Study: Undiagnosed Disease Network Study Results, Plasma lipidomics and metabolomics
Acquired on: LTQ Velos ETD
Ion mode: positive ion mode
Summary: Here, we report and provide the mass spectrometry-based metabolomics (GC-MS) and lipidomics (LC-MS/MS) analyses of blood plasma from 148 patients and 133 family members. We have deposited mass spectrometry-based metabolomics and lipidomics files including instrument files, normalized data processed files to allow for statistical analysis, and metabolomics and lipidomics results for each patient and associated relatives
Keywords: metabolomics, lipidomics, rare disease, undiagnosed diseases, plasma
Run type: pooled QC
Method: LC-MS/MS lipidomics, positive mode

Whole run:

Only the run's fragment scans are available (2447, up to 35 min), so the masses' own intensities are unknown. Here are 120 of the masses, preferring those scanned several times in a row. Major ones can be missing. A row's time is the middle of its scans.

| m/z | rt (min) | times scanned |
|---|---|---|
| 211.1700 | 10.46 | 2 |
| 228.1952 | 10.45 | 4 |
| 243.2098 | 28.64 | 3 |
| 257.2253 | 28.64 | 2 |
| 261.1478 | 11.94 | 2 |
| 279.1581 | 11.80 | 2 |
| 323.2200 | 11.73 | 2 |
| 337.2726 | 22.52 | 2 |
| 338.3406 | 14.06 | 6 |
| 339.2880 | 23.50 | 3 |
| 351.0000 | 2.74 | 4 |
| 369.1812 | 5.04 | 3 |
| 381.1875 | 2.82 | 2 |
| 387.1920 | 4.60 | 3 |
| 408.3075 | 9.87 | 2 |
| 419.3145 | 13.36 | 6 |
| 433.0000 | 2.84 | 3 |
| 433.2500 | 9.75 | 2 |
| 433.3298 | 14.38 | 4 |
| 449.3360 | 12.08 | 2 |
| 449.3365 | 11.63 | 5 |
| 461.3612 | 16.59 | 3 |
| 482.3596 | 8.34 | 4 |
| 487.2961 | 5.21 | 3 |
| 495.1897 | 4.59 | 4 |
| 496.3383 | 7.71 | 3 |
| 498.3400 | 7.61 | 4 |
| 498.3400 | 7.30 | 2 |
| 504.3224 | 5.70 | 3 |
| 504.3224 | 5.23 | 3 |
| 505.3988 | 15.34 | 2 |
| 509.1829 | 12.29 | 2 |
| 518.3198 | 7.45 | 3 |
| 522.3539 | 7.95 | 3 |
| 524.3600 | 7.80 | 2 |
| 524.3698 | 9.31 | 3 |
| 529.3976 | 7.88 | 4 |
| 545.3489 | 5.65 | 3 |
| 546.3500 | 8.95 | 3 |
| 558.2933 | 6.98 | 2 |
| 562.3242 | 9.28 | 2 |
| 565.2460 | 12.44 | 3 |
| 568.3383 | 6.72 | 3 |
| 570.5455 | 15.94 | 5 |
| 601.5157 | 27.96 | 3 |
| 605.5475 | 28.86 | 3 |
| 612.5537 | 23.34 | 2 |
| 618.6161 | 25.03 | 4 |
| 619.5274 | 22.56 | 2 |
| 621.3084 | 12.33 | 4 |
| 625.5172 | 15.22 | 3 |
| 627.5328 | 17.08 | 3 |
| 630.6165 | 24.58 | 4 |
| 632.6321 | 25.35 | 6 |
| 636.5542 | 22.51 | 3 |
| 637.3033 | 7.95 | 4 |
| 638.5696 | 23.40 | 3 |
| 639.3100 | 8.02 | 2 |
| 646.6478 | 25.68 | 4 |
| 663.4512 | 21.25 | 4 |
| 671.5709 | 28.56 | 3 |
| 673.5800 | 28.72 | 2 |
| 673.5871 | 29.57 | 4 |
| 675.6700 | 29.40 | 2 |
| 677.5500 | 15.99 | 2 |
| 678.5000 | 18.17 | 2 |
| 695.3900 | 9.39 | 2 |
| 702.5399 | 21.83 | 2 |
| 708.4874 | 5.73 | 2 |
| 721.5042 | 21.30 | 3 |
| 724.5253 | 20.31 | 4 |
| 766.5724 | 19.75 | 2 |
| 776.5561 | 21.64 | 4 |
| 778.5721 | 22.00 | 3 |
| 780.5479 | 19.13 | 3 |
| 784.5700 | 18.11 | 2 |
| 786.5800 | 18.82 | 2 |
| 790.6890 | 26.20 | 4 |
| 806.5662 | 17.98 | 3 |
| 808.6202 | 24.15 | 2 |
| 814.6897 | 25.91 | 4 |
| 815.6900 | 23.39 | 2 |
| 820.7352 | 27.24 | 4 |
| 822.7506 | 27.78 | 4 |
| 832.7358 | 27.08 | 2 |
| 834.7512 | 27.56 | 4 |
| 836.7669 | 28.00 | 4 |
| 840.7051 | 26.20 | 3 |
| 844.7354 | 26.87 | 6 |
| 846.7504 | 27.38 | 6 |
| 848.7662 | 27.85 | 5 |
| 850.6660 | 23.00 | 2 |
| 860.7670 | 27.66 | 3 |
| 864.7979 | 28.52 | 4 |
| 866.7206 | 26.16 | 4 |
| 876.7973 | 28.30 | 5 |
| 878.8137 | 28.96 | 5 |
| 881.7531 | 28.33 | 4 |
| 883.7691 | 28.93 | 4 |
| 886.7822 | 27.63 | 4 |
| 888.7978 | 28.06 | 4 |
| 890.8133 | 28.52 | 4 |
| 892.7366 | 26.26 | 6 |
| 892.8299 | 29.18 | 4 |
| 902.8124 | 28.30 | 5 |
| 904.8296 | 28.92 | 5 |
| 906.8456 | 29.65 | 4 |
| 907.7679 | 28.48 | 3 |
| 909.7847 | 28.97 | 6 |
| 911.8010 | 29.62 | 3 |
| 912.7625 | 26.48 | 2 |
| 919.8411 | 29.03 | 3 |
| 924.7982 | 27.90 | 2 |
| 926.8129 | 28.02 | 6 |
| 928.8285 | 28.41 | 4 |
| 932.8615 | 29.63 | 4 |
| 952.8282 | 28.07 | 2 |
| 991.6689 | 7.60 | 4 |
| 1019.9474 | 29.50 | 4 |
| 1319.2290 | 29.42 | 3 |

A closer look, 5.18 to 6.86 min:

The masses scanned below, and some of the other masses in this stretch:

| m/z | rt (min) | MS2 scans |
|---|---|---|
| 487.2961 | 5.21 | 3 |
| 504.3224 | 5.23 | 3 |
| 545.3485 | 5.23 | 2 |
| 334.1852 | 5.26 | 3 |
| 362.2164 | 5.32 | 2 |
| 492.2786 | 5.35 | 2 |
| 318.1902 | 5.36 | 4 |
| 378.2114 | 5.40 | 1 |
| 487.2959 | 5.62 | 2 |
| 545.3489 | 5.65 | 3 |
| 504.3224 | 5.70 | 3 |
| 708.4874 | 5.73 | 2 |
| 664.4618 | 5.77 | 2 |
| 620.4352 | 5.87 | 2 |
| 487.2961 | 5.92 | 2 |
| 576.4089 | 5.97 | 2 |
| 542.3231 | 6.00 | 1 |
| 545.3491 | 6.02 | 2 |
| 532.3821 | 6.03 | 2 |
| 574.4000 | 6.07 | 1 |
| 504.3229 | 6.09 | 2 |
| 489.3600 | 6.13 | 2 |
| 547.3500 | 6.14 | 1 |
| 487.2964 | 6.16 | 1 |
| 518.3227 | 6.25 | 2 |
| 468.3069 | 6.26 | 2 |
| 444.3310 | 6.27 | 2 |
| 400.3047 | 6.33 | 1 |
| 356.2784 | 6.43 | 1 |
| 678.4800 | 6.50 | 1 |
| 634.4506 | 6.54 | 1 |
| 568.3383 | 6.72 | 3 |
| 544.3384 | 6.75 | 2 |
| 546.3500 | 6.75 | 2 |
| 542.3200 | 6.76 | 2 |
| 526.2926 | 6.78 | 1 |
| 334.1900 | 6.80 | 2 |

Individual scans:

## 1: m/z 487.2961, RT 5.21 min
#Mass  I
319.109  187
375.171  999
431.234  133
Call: Tentatively CC(C)(C)c1cc2c(c(C(C)(C)C)c1)OP(=O)(O)Oc1c(cc(C(C)(C)C)cc1C(C)(C)C)C2 (C29H43O4P, [M+H]+). (p = 0.54).
Fragment ions: 319.109: C17H20O4P+ | 375.171: C21H28O4P+ | 431.234: C25H36O4P+ (C4H8 lost)
Possible structures for C29H43O4P [M+H]+ (probability): CC(C)(C)c1cc2c(c(C(C)(C)C)c1)OP(=O)(O)Oc1c(cc(C(C)(C)C)cc1C(C)(C)C)C2: 54% | CC(C)(C)c1ccc2c(C(C)(C)C)c1Cc1c(C(C)(C)C)ccc(c1C(C)(C)C)OP(=O)(O)O2: 4% | COP1(=O)Oc2c(cc(C(C)(C)C)cc2C(C)(C)C)-c2cc(C(C)(C)C)cc(C(C)(C)C)c2O1: 4% | CC(C)(C)c1cc2c(c(C(C)(C)C)c1)Cc1c(cc(C(C)(C)C)cc1C(C)(C)C)OP(=O)(O)O2: 4% | other: 34%

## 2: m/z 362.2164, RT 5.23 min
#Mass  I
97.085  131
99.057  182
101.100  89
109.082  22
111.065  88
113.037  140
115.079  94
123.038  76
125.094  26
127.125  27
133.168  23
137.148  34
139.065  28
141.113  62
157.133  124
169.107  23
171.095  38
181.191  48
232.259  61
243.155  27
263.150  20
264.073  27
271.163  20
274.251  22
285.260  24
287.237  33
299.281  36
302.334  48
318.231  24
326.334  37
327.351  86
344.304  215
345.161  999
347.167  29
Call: Ion formula C17H32NO7+; adduct and structure open. This scan alone may not settle the call. Some main peaks are unassigned, so the spectrum may be mixed.

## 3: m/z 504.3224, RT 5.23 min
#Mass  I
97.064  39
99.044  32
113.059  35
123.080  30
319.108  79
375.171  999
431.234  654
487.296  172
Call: Elutes with scan 1, and the two masses fit one molecule, C29H43O4P, as [M+H]+ there and [M+NH4]+ here. So this ion is probably C29H47NO4P+.
Fragment ions: 319.108: C17H20O4P+ | 375.171: C21H28O4P+ | 431.234: C25H36O4P+ (C4H11N lost) | 487.296: C29H44O4P+ (NH3 lost)
Possible structures for C29H43O4P [M+NH4]+ (probability): CC(C)(C)c1cc2c(c(C(C)(C)C)c1)OP(=O)(O)Oc1c(cc(C(C)(C)C)cc1C(C)(C)C)C2: 47% | other: 53%

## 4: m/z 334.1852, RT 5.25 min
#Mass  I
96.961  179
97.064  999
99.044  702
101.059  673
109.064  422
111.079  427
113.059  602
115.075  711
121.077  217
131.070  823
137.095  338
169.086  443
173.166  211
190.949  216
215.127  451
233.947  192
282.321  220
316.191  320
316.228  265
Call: C15H28NO7+; most likely C15H24O7 as [M+NH4]+. No structure assigned. This scan alone may not settle the call. (p = 0.75).
Fragment ions: 97.064: C6H9O+ | 99.044: C5H7O2+ | 101.059: C5H9O2+ | 109.064: C7H9O+ | 111.079: C7H11O+ | 113.059: C6H9O2+ | 115.075: C6H11O2+ | 131.070: C6H11O3+ | 137.095: C9H13O+ | 169.086: C9H13O3+ | 215.127: C11H19O4+

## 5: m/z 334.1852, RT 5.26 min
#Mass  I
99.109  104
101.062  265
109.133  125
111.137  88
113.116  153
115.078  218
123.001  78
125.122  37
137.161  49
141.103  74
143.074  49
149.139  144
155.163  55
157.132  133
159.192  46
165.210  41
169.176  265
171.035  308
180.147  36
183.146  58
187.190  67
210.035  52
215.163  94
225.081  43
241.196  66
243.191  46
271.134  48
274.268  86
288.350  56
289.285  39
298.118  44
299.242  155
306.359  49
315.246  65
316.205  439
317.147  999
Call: Ion formula C15H28NO7+; adduct and structure open. This scan alone may not settle the call.

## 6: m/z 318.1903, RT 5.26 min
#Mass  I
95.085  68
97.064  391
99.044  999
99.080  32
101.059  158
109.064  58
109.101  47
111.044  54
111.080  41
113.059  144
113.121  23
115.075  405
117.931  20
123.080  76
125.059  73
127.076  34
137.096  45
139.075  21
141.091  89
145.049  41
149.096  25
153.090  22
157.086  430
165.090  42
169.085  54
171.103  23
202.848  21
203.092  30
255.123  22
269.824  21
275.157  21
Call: C15H28NO6+; most likely C15H24O6 as [M+NH4]+. No structure assigned. (p = 0.87).
Fragment ions: 95.085: C7H11+ | 97.064: C6H9O+ | 99.044: C5H7O2+ | 101.059: C5H9O2+ | 109.064: C7H9O+ | 109.101: C8H13+ | 111.044: C6H7O2+ | 111.080: C7H11O+ | 113.059: C6H9O2+ | 115.075: C6H11O2+ | 123.080: C8H11O+ | 125.059: C7H9O2+ | 137.096: C9H13O+ | 141.091: C8H13O2+ | 145.049: C6H9O4+ | 157.086: C8H13O3+ | 165.090: C10H13O2+ | 169.085: C9H13O3+
Possible structures for C15H24O6 [M+NH4]+ (probability): CC=COC1C(C2COC(C)(C)O2)OC2OC(C)(C)OC21: 11% | other: 89%

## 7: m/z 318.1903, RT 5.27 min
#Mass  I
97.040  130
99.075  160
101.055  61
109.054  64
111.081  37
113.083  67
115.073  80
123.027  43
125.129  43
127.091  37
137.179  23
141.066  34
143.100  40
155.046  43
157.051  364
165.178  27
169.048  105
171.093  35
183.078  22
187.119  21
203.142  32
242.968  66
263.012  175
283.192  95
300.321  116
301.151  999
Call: Ion formula C15H28NO6+; adduct and structure open. This scan alone may not settle the call.

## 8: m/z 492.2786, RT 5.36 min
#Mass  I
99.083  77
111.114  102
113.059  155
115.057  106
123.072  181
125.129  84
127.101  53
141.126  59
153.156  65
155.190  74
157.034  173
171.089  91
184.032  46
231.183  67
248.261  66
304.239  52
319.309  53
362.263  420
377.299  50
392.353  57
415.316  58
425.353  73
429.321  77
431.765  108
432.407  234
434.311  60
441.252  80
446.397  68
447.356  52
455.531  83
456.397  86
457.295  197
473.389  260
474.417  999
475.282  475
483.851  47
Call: Ion formula C23H42NO10+; adduct and structure open. This scan alone may not settle the call.

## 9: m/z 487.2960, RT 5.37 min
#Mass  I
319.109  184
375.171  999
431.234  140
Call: Tentatively CC(C)(C)c1cc2c(c(C(C)(C)C)c1)OP(=O)(O)Oc1c(cc(C(C)(C)C)cc1C(C)(C)C)C2 (C29H43O4P, [M+H]+). (p = 0.54).
Fragment ions: 319.109: C17H20O4P+ | 375.171: C21H28O4P+ | 431.234: C25H36O4P+ (C4H8 lost)
Possible structures for C29H43O4P [M+H]+ (probability): CC(C)(C)c1cc2c(c(C(C)(C)C)c1)OP(=O)(O)Oc1c(cc(C(C)(C)C)cc1C(C)(C)C)C2: 54% | CC(C)(C)c1ccc2c(C(C)(C)C)c1Cc1c(C(C)(C)C)ccc(c1C(C)(C)C)OP(=O)(O)O2: 4% | COP1(=O)Oc2c(cc(C(C)(C)C)cc2C(C)(C)C)-c2cc(C(C)(C)C)cc(C(C)(C)C)c2O1: 4% | CC(C)(C)c1cc2c(c(C(C)(C)C)c1)Cc1c(cc(C(C)(C)C)cc1C(C)(C)C)OP(=O)(O)O2: 4% | other: 34%

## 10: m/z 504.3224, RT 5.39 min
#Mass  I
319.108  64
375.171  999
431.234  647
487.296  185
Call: Comes out with scan 1, and the two masses fit one molecule, C29H43O4P, as [M+H]+ there and [M+NH4]+ here. The ion is then C29H47NO4P+.
Fragment ions: 319.108: C17H20O4P+ | 375.171: C21H28O4P+ | 431.234: C25H36O4P+ (C4H11N lost) | 487.296: C29H44O4P+ (NH3 lost)
Possible structures for C29H43O4P [M+NH4]+ (probability): CC(C)(C)c1cc2c(c(C(C)(C)C)c1)OP(=O)(O)Oc1c(cc(C(C)(C)C)cc1C(C)(C)C)C2: 47% | other: 53%

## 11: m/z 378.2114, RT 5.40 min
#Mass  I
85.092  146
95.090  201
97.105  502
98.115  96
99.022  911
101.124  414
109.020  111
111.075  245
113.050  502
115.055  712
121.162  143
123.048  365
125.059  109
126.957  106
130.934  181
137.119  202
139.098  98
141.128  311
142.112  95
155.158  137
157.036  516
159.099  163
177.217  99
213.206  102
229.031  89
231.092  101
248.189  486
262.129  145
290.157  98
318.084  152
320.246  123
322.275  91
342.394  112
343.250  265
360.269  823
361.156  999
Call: Fragments with one fitting formula: 141.128 C9H17O+, 139.098 C6H11N4+. No confident formula. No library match.

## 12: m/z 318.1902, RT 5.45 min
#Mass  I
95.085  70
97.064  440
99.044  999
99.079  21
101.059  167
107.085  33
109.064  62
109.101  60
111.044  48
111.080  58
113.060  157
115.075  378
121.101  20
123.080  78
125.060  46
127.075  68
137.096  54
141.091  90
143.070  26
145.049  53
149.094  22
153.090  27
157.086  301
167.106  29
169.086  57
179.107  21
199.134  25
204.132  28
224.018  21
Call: C15H28NO6+; most likely C15H24O6 as [M+NH4]+. No structure assigned. (p = 0.88).
Fragment ions: 95.085: C7H11+ | 97.064: C6H9O+ | 99.044: C5H7O2+ | 101.059: C5H9O2+ | 109.064: C7H9O+ | 109.101: C8H13+ | 111.044: C6H7O2+ | 111.080: C7H11O+ | 113.060: C6H9O2+ | 115.075: C6H11O2+ | 123.080: C8H11O+ | 125.060: C7H9O2+ | 127.075: C7H11O2+ | 137.096: C9H13O+ | 141.091: C8H13O2+ | 145.049: C6H9O4+ | 157.086: C8H13O3+ | 169.086: C9H13O3+
Possible structures for C15H24O6 [M+NH4]+ (probability): CC=COC1C(C2COC(C)(C)O2)OC2OC(C)(C)OC21: 11% | other: 89%

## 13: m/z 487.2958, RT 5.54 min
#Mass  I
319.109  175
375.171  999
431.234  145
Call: Tentatively CC(C)(C)c1cc2c(c(C(C)(C)C)c1)OP(=O)(O)Oc1c(cc(C(C)(C)C)cc1C(C)(C)C)C2 (C29H43O4P, [M+H]+). (p = 0.54).
Fragment ions: 319.109: C17H20O4P+ | 375.171: C21H28O4P+ | 431.234: C25H36O4P+ (C4H8 lost)
Possible structures for C29H43O4P [M+H]+ (probability): CC(C)(C)c1cc2c(c(C(C)(C)C)c1)OP(=O)(O)Oc1c(cc(C(C)(C)C)cc1C(C)(C)C)C2: 54% | CC(C)(C)c1ccc2c(C(C)(C)C)c1Cc1c(C(C)(C)C)ccc(c1C(C)(C)C)OP(=O)(O)O2: 4% | COP1(=O)Oc2c(cc(C(C)(C)C)cc2C(C)(C)C)-c2cc(C(C)(C)C)cc(C(C)(C)C)c2O1: 4% | CC(C)(C)c1cc2c(c(C(C)(C)C)c1)Cc1c(cc(C(C)(C)C)cc1C(C)(C)C)OP(=O)(O)O2: 4% | other: 34%

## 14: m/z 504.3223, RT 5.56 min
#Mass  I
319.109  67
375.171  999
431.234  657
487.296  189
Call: Comes out with scan 13, and the two masses fit one molecule, C29H43O4P, as [M+H]+ there and [M+NH4]+ here. The ion is then C29H47NO4P+.
Fragment ions: 319.109: C17H20O4P+ | 375.171: C21H28O4P+ | 431.234: C25H36O4P+ (C4H11N lost) | 487.296: C29H44O4P+ (NH3 lost)
Possible structures for C29H43O4P [M+NH4]+ (probability): CC(C)(C)c1cc2c(c(C(C)(C)C)c1)OP(=O)(O)Oc1c(cc(C(C)(C)C)cc1C(C)(C)C)C2: 47% | other: 53%

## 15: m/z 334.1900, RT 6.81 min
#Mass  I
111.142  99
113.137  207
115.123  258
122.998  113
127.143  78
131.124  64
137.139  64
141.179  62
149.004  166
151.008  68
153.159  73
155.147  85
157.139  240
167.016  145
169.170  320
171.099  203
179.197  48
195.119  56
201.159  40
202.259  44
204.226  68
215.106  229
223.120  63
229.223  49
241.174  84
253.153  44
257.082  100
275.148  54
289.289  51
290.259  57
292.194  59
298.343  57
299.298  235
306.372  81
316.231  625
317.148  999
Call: Fragments with one fitting formula: 169.170 C10H21N2+, 115.123 C6H15N2+. No confident formula. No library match.

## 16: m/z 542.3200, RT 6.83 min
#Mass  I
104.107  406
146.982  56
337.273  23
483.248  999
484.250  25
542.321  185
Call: C26H50NNaO7P+; most likely C26H50NO7P as [M+Na]+. No structure assigned. (p = 0.97).
Fragment ions: 104.107: C5H14NO+ | 146.982: C2H5NaO4P+ | 483.248: C23H41NaO7P+ (C3H9N lost) | 542.321: C26H50NNaO7P+ precursor

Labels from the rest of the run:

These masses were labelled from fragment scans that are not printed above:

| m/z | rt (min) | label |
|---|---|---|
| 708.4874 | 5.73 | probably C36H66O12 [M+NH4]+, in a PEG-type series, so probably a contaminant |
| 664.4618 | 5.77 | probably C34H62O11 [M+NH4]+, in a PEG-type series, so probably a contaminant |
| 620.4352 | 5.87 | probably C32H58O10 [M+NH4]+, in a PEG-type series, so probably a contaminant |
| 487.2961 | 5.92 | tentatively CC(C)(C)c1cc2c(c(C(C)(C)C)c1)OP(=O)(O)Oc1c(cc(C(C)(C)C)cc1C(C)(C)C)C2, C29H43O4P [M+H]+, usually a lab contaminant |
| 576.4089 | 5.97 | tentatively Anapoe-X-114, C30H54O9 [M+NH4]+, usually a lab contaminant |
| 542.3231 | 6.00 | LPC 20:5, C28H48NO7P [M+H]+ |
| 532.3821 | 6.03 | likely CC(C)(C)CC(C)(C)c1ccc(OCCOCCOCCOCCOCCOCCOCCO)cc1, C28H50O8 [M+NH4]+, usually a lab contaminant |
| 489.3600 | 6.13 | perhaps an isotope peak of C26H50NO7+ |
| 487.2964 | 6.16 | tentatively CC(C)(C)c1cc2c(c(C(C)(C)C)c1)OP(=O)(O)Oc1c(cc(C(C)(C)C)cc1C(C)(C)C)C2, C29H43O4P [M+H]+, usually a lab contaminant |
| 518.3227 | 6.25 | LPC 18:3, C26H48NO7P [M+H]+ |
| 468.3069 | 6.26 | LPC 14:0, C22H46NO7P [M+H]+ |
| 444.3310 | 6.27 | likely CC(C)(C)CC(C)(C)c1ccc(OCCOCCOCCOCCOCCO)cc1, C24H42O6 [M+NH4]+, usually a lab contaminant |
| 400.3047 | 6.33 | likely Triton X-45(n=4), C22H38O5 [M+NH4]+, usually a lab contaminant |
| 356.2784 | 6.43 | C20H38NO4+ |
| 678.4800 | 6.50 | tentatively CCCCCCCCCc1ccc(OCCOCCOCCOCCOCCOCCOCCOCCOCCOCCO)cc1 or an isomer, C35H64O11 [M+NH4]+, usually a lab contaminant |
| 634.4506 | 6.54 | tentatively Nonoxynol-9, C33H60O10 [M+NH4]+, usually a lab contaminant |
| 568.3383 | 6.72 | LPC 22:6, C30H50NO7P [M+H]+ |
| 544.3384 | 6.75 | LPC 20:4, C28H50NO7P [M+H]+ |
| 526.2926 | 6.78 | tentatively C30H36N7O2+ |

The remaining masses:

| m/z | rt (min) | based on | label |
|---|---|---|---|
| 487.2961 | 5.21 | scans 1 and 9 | tentatively CC(C)(C)c1cc2c(c(C(C)(C)C)c1)OP(=O)(O)Oc1c(cc(C(C)(C)C)cc1C(C)(C)C)C2, C29H43O4P [M+H]+, usually a lab contaminant |
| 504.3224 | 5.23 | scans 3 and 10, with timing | probably [M+NH4]+ of the molecule that gives 487.2961 (C29H43O4P), usually a lab contaminant |
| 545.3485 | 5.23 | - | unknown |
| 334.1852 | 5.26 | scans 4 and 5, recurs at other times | probably C15H24O7 [M+NH4]+ (perhaps background, or a peak's tail) |
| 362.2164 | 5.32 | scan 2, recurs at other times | probably C17H32NO7+ (the spectrum may be mixed) (perhaps background, or a peak's tail) |
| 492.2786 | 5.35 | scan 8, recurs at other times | probably C23H42NO10+ (perhaps background, or a peak's tail) |
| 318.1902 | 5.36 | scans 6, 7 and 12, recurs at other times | probably C15H24O6 [M+NH4]+ (perhaps background, or a peak's tail) |
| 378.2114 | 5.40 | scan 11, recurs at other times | unknown (perhaps background, or a peak's tail) |
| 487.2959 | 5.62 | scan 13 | tentatively CC(C)(C)c1cc2c(c(C(C)(C)C)c1)OP(=O)(O)Oc1c(cc(C(C)(C)C)cc1C(C)(C)C)C2, C29H43O4P [M+H]+, usually a lab contaminant |
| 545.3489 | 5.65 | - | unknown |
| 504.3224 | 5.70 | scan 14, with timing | probably [M+NH4]+ of the molecule that gives 487.2959 (C29H43O4P), usually a lab contaminant |
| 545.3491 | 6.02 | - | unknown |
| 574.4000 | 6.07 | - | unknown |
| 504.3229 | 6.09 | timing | probably [M+NH4]+ of the molecule that gives 487.2964 (C29H43O4P), usually a lab contaminant |
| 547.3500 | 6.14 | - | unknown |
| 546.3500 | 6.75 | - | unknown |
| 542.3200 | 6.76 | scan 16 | probably C26H50NO7P [M+Na]+ |
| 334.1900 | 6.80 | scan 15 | unknown |

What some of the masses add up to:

- At 5.21 min, 2 masses probably come from one molecule, tentatively CC(C)(C)c1cc2c(c(C(C)(C)C)c1)OP(=O)(O)Oc1c(cc(C(C)(C)C)cc1C(C)(C)C)C2 (C29H43O4P), usually a lab contaminant: 487.2961 [M+H]+ and 504.3224 [M+NH4]+.
- At 5.62 min, 2 masses probably come from one molecule, tentatively CC(C)(C)c1cc2c(c(C(C)(C)C)c1)OP(=O)(O)Oc1c(cc(C(C)(C)C)cc1C(C)(C)C)C2 (C29H43O4P), usually a lab contaminant: 487.2959 [M+H]+ and 504.3224 [M+NH4]+.
- At 6.16 min, 2 masses probably come from one molecule, tentatively CC(C)(C)c1cc2c(c(C(C)(C)C)c1)OP(=O)(O)Oc1c(cc(C(C)(C)C)cc1C(C)(C)C)C2 (C29H43O4P), usually a lab contaminant: 487.2964 [M+H]+ and 504.3229 [M+NH4]+.